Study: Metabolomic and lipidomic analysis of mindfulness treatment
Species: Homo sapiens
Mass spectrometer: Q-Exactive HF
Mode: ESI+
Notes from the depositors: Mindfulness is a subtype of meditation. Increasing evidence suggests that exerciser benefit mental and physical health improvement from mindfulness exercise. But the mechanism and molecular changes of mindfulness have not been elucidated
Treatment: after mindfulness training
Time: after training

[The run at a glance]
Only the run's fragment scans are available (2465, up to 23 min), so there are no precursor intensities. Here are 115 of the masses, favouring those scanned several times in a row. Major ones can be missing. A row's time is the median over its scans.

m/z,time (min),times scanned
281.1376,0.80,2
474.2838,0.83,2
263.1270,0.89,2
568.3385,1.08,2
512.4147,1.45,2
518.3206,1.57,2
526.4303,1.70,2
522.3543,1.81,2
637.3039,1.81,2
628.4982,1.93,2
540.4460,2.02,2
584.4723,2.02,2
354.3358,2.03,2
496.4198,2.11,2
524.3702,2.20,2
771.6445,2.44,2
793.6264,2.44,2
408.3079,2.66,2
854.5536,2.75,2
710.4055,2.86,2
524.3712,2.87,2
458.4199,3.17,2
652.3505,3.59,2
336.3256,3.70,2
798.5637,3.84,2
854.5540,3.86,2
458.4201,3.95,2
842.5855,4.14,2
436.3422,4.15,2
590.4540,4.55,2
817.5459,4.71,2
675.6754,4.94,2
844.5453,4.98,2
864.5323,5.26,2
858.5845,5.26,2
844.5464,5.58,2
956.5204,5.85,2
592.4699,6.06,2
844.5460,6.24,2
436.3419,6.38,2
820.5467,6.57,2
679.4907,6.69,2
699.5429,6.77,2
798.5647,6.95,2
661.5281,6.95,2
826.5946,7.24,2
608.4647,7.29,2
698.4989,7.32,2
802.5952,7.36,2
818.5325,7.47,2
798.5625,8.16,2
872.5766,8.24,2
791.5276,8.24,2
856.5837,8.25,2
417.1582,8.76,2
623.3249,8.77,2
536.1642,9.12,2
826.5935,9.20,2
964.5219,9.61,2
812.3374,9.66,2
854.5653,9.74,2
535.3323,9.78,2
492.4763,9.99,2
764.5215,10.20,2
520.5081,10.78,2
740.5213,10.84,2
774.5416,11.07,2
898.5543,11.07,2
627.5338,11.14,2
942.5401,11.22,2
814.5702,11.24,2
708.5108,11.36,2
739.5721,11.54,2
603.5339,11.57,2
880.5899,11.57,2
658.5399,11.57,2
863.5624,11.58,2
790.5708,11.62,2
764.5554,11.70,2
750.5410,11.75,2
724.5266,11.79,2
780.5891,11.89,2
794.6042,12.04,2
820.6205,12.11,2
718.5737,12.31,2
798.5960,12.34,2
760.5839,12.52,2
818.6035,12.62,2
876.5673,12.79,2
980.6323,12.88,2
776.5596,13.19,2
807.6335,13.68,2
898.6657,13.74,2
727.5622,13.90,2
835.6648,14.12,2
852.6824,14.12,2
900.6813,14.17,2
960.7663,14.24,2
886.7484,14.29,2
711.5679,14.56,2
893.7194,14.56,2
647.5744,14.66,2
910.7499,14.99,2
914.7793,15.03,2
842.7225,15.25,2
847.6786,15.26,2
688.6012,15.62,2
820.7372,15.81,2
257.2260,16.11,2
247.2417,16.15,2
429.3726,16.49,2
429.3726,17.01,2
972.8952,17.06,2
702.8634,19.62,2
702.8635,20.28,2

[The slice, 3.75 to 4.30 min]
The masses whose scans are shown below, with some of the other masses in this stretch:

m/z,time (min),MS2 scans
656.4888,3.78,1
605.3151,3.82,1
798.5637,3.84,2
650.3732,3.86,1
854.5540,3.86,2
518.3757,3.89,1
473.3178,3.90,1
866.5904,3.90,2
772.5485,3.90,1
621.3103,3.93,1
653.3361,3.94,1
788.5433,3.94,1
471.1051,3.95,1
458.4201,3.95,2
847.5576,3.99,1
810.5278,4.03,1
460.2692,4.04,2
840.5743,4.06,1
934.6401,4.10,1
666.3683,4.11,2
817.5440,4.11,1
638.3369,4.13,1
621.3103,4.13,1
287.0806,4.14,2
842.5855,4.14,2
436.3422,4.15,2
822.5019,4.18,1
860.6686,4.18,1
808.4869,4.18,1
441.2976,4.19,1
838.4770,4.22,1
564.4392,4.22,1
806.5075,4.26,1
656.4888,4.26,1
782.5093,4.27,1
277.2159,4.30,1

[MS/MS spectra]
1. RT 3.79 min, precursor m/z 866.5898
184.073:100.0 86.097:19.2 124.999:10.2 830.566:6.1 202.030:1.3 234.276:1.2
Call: Tentatively the lipid PC 40:6;O2 (C48H84NO10P, [M+H]+). (p = 0.69).
Peak formulas, by exact mass:
- 86.097: C5H12N+
- 124.999: C2H6O4P+
- 184.073: C5H15NO4P+

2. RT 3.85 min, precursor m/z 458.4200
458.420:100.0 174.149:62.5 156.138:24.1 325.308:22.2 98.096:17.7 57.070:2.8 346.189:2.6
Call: Likely formula C27H55NO4 ([M+H]+, ion C27H56NO4+). (p = 0.93).
Chance of each structure for C27H55NO4 [M+H]+:
- CCCCCCCCCCCCCCCCCC(=O)OC(C)CN(CC(C)O)CC(C)O (in silico) 0.10
- not listed 0.90
Peak formulas, by exact mass:
- 57.070: C4H9+
- 98.096: C6H12N+
- 156.138: C9H18NO+
- 174.149: C9H20NO2+
- 458.420: C27H56NO4+ precursor

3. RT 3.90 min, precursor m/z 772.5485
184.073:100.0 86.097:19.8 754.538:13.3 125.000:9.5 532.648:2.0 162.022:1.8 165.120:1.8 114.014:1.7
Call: Likely the lipid PC 34:3;O (C42H78NO9P, [M+H]+). (p = 0.86).
Peak formulas, by exact mass:
- 86.097: C5H12N+
- 125.000: C2H6O4P+
- 184.073: C5H15NO4P+
- 754.538: C42H77NO8P+ loss of H2O

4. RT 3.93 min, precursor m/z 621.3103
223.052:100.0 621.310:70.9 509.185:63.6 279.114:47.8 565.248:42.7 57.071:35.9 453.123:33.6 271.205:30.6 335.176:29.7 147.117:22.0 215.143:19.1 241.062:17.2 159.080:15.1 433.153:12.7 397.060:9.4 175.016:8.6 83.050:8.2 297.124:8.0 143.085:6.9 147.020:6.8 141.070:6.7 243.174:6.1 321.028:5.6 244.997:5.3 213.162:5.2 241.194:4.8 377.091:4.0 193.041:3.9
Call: Level 3: related to the [M+H]+ ion of Bis (2,4-di-tert-butylphenyl) pentaerythritol diphosphite, CC(C)(C)c1ccc(OP2OCC3(CO2)COP(Oc2ccc(C(C)(C)C)cc2C(C)(C)C)OC3)c(C(C)(C)C)c1, with +O (+15.9949 Da). So [M+H]+ of C33H50O7P2. The formula is firmer than the structure.
Peak formulas, by exact mass:
- 57.071: C4H9+
- 83.050: C5H7O+
- 141.070: C11H9+
- 143.085: C11H11+
- 147.020: C5H8O3P+
- 147.117: C11H15+
- 159.080: C11H11O+
- 175.016: C6H8O4P+
- 215.143: C15H19O+
- 223.052: C11H12O3P+
- 243.174: C17H23O+
- 271.205: C19H27O+
- 335.176: C12H33O6P2+
- 377.091: C15H23O7P2+
- 453.123: C21H27O7P2+
- 509.185: C25H35O7P2+
- 621.310: C33H51O7P2+ precursor

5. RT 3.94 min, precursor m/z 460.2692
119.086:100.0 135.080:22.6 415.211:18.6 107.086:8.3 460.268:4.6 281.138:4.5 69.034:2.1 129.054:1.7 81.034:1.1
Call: Ranked ion formulas (unconfirmed): C26H38NO6+ 0.86. Under C26H38NO6+: assigned ions: 415.211 C24H31O6+, 135.080 C9H11O+, 119.086 C9H11+, 107.086 C8H11+. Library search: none.

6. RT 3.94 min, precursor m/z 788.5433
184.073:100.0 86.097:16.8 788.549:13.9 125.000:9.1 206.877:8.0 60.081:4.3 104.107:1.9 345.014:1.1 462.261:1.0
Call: Likely the lipid PS 36:2 (C42H78NO10P, [M+H]+). (p = 0.84).
Peak formulas, by exact mass:
- 60.081: C3H10N+
- 86.097: C5H12N+
- 125.000: C2H6O4P+
- 184.073: C5H15NO4P+
- 788.549: C42H79NO10P+ precursor

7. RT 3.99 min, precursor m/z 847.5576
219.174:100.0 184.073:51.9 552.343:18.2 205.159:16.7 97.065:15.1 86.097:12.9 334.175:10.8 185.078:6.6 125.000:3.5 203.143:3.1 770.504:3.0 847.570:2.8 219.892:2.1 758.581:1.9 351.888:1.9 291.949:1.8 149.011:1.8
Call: Fragments with one fitting formula: 97.065 C6H9O+, 86.097 C5H12N+. No formula scored well. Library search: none.

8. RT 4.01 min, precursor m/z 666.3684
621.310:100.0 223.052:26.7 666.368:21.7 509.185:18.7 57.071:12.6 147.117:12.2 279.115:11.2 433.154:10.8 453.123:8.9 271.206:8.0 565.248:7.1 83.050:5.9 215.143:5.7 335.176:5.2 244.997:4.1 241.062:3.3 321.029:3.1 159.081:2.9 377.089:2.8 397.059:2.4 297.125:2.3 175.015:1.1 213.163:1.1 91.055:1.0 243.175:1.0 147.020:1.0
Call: Fragments with one fitting formula: 147.117 C11H15+, 83.050 C5H7O+, 57.071 C4H9+. No formula scored well. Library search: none.

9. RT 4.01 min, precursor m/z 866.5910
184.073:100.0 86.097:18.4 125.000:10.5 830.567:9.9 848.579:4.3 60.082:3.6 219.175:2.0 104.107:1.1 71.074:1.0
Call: Tentatively the lipid PC 40:6;O2 (C48H84NO10P, [M+H]+). (p = 0.69).
Peak formulas, by exact mass:
- 86.097: C5H12N+
- 125.000: C2H6O4P+
- 184.073: C5H15NO4P+
- 848.579: C48H83NO9P+ loss of H2O

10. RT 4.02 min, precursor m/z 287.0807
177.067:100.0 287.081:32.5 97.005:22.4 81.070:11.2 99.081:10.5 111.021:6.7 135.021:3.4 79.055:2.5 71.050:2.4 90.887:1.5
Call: [M+H]+ of C9H20O6P2; a weak lead is CCC1(COP(C)(=O)OC)COP(C)(=O)OC1 or something close to it. (p = 0.53).
Chance of each structure for C9H20O6P2 [M+H]+:
- CCC1(COP(C)(=O)OC)COP(C)(=O)OC1 0.48
- not listed 0.52
Peak formulas, by exact mass:
- 81.070: C6H9+
- 97.005: CH6O3P+
- 99.081: C6H11O+
- 111.021: C2H8O3P+
- 177.067: C7H14O3P+
- 287.081: C9H21O6P2+ precursor

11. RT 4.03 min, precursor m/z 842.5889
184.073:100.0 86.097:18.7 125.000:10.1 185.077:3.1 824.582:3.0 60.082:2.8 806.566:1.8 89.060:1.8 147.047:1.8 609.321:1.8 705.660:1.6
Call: Tentatively the lipid PC 38:4;O2 (C46H84NO10P, [M+H]+). (p = 0.67).
Peak formulas, by exact mass:
- 86.097: C5H12N+
- 125.000: C2H6O4P+
- 184.073: C5H15NO4P+

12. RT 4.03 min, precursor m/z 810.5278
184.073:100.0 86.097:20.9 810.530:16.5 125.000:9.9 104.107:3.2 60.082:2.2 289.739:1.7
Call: The ion is C44H77NO10P+. (p = 0.99).
Chance of each structure:
- CCCCCC=CCC1C=CC(=O)C1=CC1OC1CCCC(=O)OC(COC(=O)CCCCCCCCCCCCCCC)COP(=O)(O)OCC[N+](C)(C)C as [M]+ 0.09
- CCC=CCC=CC=CC(O)CCCCCCCC(=O)OCC(COP(=O)(O)OCC[N+](C)(C)C)OC(=O)CCCCCCCCc1oc(CCC)c(C)c1C as [M+H]+ 0.05
- CCC=CCC=CC=CC(O)CCCCCCCC(=O)OC(COC(=O)CCCCCCCCc1oc(CCC)c(C)c1C)COP(=O)(O)OCC[N+](C)(C)C as [M+H]+ 0.04
- CCC=CCC(O)C=CC=CCCCCCCCC(=O)OCC(COP(=O)(O)OCC[N+](C)(C)C)OC(=O)CCCCCCCCc1oc(CCC)c(C)c1C as [M+H]+ 0.03
- not listed 0.79
Peak formulas, by exact mass:
- 86.097: C5H12N+
- 125.000: C2H6O4P+
- 184.073: C5H15NO4P+
- 810.530: C44H77NO10P+ precursor

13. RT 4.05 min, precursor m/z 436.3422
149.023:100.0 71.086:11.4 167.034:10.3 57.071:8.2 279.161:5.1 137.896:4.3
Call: Likely formula C26H42O4 ([M+NH4]+, ion C26H46NO4+). (p = 0.93).
Chance of each structure for C26H42O4 [M+NH4]+:
- Dinonyl phthalate, CCCCCCCCCOC(=O)c1ccccc1C(=O)OCCCCCCCCC 0.11
- Octyl decyl phthalate, CCCCCCCCCCOC(=O)c1ccccc1C(=O)OCCCCCCCC 0.05
- 1-O-heptyl 2-O-undecyl benzene-1,2-dicarboxylate, CCCCCCCCCCCOC(=O)c1ccccc1C(=O)OCCCCCCC 0.04
- bis(2-ethylheptyl) benzene-1,2-dicarboxylate, CCCCCC(CC)COC(=O)c1ccccc1C(=O)OCC(CC)CCCCC 0.03
- not listed 0.77
Peak formulas, by exact mass:
- 57.071: C4H9+
- 71.086: C5H11+
- 149.023: C8H5O3+
- 167.034: C8H7O4+
- 279.161: C16H23O4+

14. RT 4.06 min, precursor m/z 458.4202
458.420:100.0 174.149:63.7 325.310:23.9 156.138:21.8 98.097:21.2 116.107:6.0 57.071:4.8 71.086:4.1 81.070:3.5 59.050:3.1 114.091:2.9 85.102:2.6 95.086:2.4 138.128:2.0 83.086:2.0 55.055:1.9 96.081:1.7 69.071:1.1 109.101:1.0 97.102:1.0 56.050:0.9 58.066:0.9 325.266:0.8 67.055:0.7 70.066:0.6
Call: The ion is C27H56NO4+. (p = 0.99).
Peak formulas, by exact mass:
- 57.071: C4H9+
- 59.050: C3H7O+
- 71.086: C5H11+
- 81.070: C6H9+
- 85.102: C6H13+
- 98.097: C6H12N+
- 114.091: C6H12NO+
- 116.107: C6H14NO+
- 156.138: C9H18NO+
- 174.149: C9H20NO2+
- 325.310: C21H41O2+
- 458.420: C27H56NO4+ precursor

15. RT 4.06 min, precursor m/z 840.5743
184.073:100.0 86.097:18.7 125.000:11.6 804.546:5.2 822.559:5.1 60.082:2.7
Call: Tentatively the lipid PS 40:4 (C46H82NO10P, [M+H]+). The call may need more than this one scan. (p = 0.50).
Peak formulas, by exact mass:
- 86.097: C5H12N+
- 125.000: C2H6O4P+
- 184.073: C5H15NO4P+

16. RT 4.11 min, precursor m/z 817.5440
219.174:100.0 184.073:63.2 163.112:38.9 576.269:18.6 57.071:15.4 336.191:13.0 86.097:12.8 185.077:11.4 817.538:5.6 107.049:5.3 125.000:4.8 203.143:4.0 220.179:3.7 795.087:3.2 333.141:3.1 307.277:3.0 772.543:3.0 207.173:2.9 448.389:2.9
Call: Fragments with one fitting formula: 86.097 C5H12N+, 57.071 C4H9+. No formula scored well. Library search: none.

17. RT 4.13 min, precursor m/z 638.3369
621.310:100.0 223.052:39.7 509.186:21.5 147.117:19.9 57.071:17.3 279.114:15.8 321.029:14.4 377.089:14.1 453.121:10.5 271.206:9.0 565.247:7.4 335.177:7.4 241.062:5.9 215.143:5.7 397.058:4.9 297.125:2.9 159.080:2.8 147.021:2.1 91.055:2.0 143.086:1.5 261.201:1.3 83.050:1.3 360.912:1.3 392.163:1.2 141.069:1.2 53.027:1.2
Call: [M+NH4]+ of C33H50O7P2; best candidate, uncertain: CC(C)(C)c1ccc(OP2OCC3(CO2)COP(=O)(Oc2ccc(C(C)(C)C)cc2C(C)(C)C)OC3)c(C(C)(C)C)c1. (p = 0.50).
Chance of each structure for C33H50O7P2 [M+NH4]+:
- CC(C)(C)c1ccc(OP2OCC3(CO2)COP(=O)(Oc2ccc(C(C)(C)C)cc2C(C)(C)C)OC3)c(C(C)(C)C)c1 0.50
- CC(C)(C)c1ccc(OP2(=O)OCC3(CO2)COP(=O)(c2ccc(C(C)(C)C)cc2C(C)(C)C)OC3)c(C(C)(C)C)c1 (in silico) 0.04
- not listed 0.46
Peak formulas, by exact mass:
- 57.071: C4H9+
- 147.117: C11H15+
- 215.143: C15H19O+
- 223.052: C11H12O3P+
- 271.206: C19H27O+
- 321.029: C11H15O7P2+
- 335.177: C19H28O3P+
- 509.186: C25H35O7P2+
- 565.247: C29H43O7P2+ loss of C4H11N
- 621.310: C33H51O7P2+ loss of NH3

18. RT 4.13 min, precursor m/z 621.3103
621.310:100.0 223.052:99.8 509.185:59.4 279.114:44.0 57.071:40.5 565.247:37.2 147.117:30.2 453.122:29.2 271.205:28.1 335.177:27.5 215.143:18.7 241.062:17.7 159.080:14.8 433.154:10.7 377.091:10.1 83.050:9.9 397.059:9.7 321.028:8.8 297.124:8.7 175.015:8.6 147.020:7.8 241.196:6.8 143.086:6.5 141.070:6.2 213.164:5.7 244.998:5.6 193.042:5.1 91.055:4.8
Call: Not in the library, but it fragments like Bis (2,4-di-tert-butylphenyl) pentaerythritol diphosphite (CC(C)(C)c1ccc(OP2OCC3(CO2)COP(Oc2ccc(C(C)(C)C)cc2C(C)(C)C)OC3)c(C(C)(C)C)c1) offset by +15.9949 = +O. Formula C33H50O7P2, [M+H]+. The formula is firmer than the structure.
Peak formulas, by exact mass:
- 57.071: C4H9+
- 83.050: C5H7O+
- 91.055: C7H7+
- 141.070: C11H9+
- 143.086: C11H11+
- 147.020: C5H8O3P+
- 147.117: C11H15+
- 159.080: C11H11O+
- 175.015: C6H8O4P+
- 213.164: C16H21+
- 215.143: C15H19O+
- 223.052: C11H12O3P+
- 279.114: C8H25O6P2+
- 453.122: C21H27O7P2+
- 509.185: C25H35O7P2+
- 621.310: C33H51O7P2+ precursor

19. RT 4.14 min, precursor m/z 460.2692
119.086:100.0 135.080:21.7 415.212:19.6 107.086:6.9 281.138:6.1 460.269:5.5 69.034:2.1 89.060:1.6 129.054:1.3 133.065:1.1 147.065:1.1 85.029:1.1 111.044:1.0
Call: Ranked ion formulas (unconfirmed): C26H38NO6+ 0.87. Under C26H38NO6+: fragment formulas: 415.212 C24H31O6+, 281.138 C15H21O5+, 135.080 C9H11O+, 119.086 C9H11+, 107.086 C8H11+. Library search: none.

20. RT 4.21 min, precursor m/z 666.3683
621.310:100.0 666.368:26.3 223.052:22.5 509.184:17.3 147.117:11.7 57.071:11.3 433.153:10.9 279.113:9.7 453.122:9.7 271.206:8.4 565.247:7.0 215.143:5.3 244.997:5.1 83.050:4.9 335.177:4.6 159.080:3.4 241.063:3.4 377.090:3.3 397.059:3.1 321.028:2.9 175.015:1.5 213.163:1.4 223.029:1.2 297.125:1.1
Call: Fragments with one fitting formula: 147.117 C11H15+, 57.071 C4H9+. No formula scored well. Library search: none.

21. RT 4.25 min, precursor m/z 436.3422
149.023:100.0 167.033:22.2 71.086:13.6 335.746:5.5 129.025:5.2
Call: Likely formula C26H42O4 ([M+NH4]+, ion C26H46NO4+). (p = 0.93).
Chance of each structure for C26H42O4 [M+NH4]+:
- Dinonyl phthalate, CCCCCCCCCOC(=O)c1ccccc1C(=O)OCCCCCCCCC 0.11
- Octyl decyl phthalate, CCCCCCCCCCOC(=O)c1ccccc1C(=O)OCCCCCCCC 0.05
- 1-O-heptyl 2-O-undecyl benzene-1,2-dicarboxylate, CCCCCCCCCCCOC(=O)c1ccccc1C(=O)OCCCCCCC 0.04
- bis(2-ethylheptyl) benzene-1,2-dicarboxylate, CCCCCC(CC)COC(=O)c1ccccc1C(=O)OCC(CC)CCCCC 0.03
- not listed 0.77
Peak formulas, by exact mass:
- 71.086: C5H11+
- 149.023: C8H5O3+
- 167.033: C8H7O4+

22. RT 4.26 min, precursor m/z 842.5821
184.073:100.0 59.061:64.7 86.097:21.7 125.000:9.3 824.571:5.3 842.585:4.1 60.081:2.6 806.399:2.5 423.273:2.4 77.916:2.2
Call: Fragments with one fitting formula: 86.097 C5H12N+, 59.061 C2H7N2+. No formula scored well. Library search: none.

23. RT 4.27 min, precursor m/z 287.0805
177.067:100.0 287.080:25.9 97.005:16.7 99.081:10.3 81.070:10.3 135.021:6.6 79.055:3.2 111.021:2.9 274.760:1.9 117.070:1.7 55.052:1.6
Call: [M+H]+ of C9H20O6P2; a weak lead is CCC1(COP(C)(=O)OC)COP(C)(=O)OC1 or something close to it. (p = 0.53).
Chance of each structure for C9H20O6P2 [M+H]+:
- CCC1(COP(C)(=O)OC)COP(C)(=O)OC1 0.48
- not listed 0.52
Peak formulas, by exact mass:
- 81.070: C6H9+
- 97.005: CH6O3P+
- 99.081: C6H11O+
- 135.021: C4H8O3P+
- 177.067: C7H14O3P+
- 287.080: C9H21O6P2+ precursor

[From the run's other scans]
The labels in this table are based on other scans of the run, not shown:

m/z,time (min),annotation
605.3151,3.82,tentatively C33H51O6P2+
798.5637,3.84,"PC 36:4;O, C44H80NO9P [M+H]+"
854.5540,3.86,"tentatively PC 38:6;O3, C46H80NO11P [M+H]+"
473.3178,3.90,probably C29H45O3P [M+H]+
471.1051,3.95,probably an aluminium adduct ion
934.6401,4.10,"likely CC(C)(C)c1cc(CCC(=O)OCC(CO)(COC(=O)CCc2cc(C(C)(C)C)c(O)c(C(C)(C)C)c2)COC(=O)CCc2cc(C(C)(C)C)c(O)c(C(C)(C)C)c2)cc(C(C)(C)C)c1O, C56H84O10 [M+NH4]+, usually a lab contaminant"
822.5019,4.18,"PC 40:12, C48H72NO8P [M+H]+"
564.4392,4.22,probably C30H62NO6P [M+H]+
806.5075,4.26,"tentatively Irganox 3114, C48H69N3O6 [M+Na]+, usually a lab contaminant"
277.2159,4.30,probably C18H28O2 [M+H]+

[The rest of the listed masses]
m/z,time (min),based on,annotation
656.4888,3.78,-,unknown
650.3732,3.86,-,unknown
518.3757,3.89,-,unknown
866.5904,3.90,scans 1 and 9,"tentatively PC 40:6;O2, C48H84NO10P [M+H]+"
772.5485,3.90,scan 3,"likely PC 34:3;O, C42H78NO9P [M+H]+"
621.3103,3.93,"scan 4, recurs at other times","probably C33H50O7P2 [M+H]+ (perhaps background, or a peak's tail)"
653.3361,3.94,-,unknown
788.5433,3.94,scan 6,"likely PS 36:2, C42H78NO10P [M+H]+"
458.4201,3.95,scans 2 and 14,probably C27H55NO4 [M+H]+
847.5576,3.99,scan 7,unknown
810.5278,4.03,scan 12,C44H77NO10P+
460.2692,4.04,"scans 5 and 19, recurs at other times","unknown (perhaps background, or a peak's tail)"
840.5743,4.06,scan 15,"tentatively PS 40:4, C46H82NO10P [M+H]+"
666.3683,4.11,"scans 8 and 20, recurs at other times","unknown (perhaps background, or a peak's tail)"
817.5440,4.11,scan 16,unknown
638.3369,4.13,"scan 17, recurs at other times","tentatively CC(C)(C)c1ccc(OP2OCC3(CO2)COP(=O)(Oc2ccc(C(C)(C)C)cc2C(C)(C)C)OC3)c(C(C)(C)C)c1, C33H50O7P2 [M+NH4]+, usually a lab contaminant (perhaps background, or a peak's tail)"
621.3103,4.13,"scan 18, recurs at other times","probably C33H50O7P2 [M+H]+ (perhaps background, or a peak's tail)"
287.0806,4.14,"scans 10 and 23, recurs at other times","tentatively CCC1(COP(C)(=O)OC)COP(C)(=O)OC1 or an isomer, C9H20O6P2 [M+H]+, usually a lab contaminant (perhaps background, or a peak's tail)"
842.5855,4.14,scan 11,"tentatively PC 38:4;O2, C46H84NO10P [M+H]+"
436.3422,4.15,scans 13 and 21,probably C26H42O4 [M+NH4]+
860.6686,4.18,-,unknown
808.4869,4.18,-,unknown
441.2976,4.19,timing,probably [M+Na]+ of the molecule that gives 436.3422 (C26H42O4)
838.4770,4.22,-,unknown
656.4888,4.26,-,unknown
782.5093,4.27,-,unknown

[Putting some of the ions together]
- At 4.15 min, 2 masses probably come from one molecule, C26H42O4: 436.3422 [M+NH4]+ and 441.2976 [M+Na]+.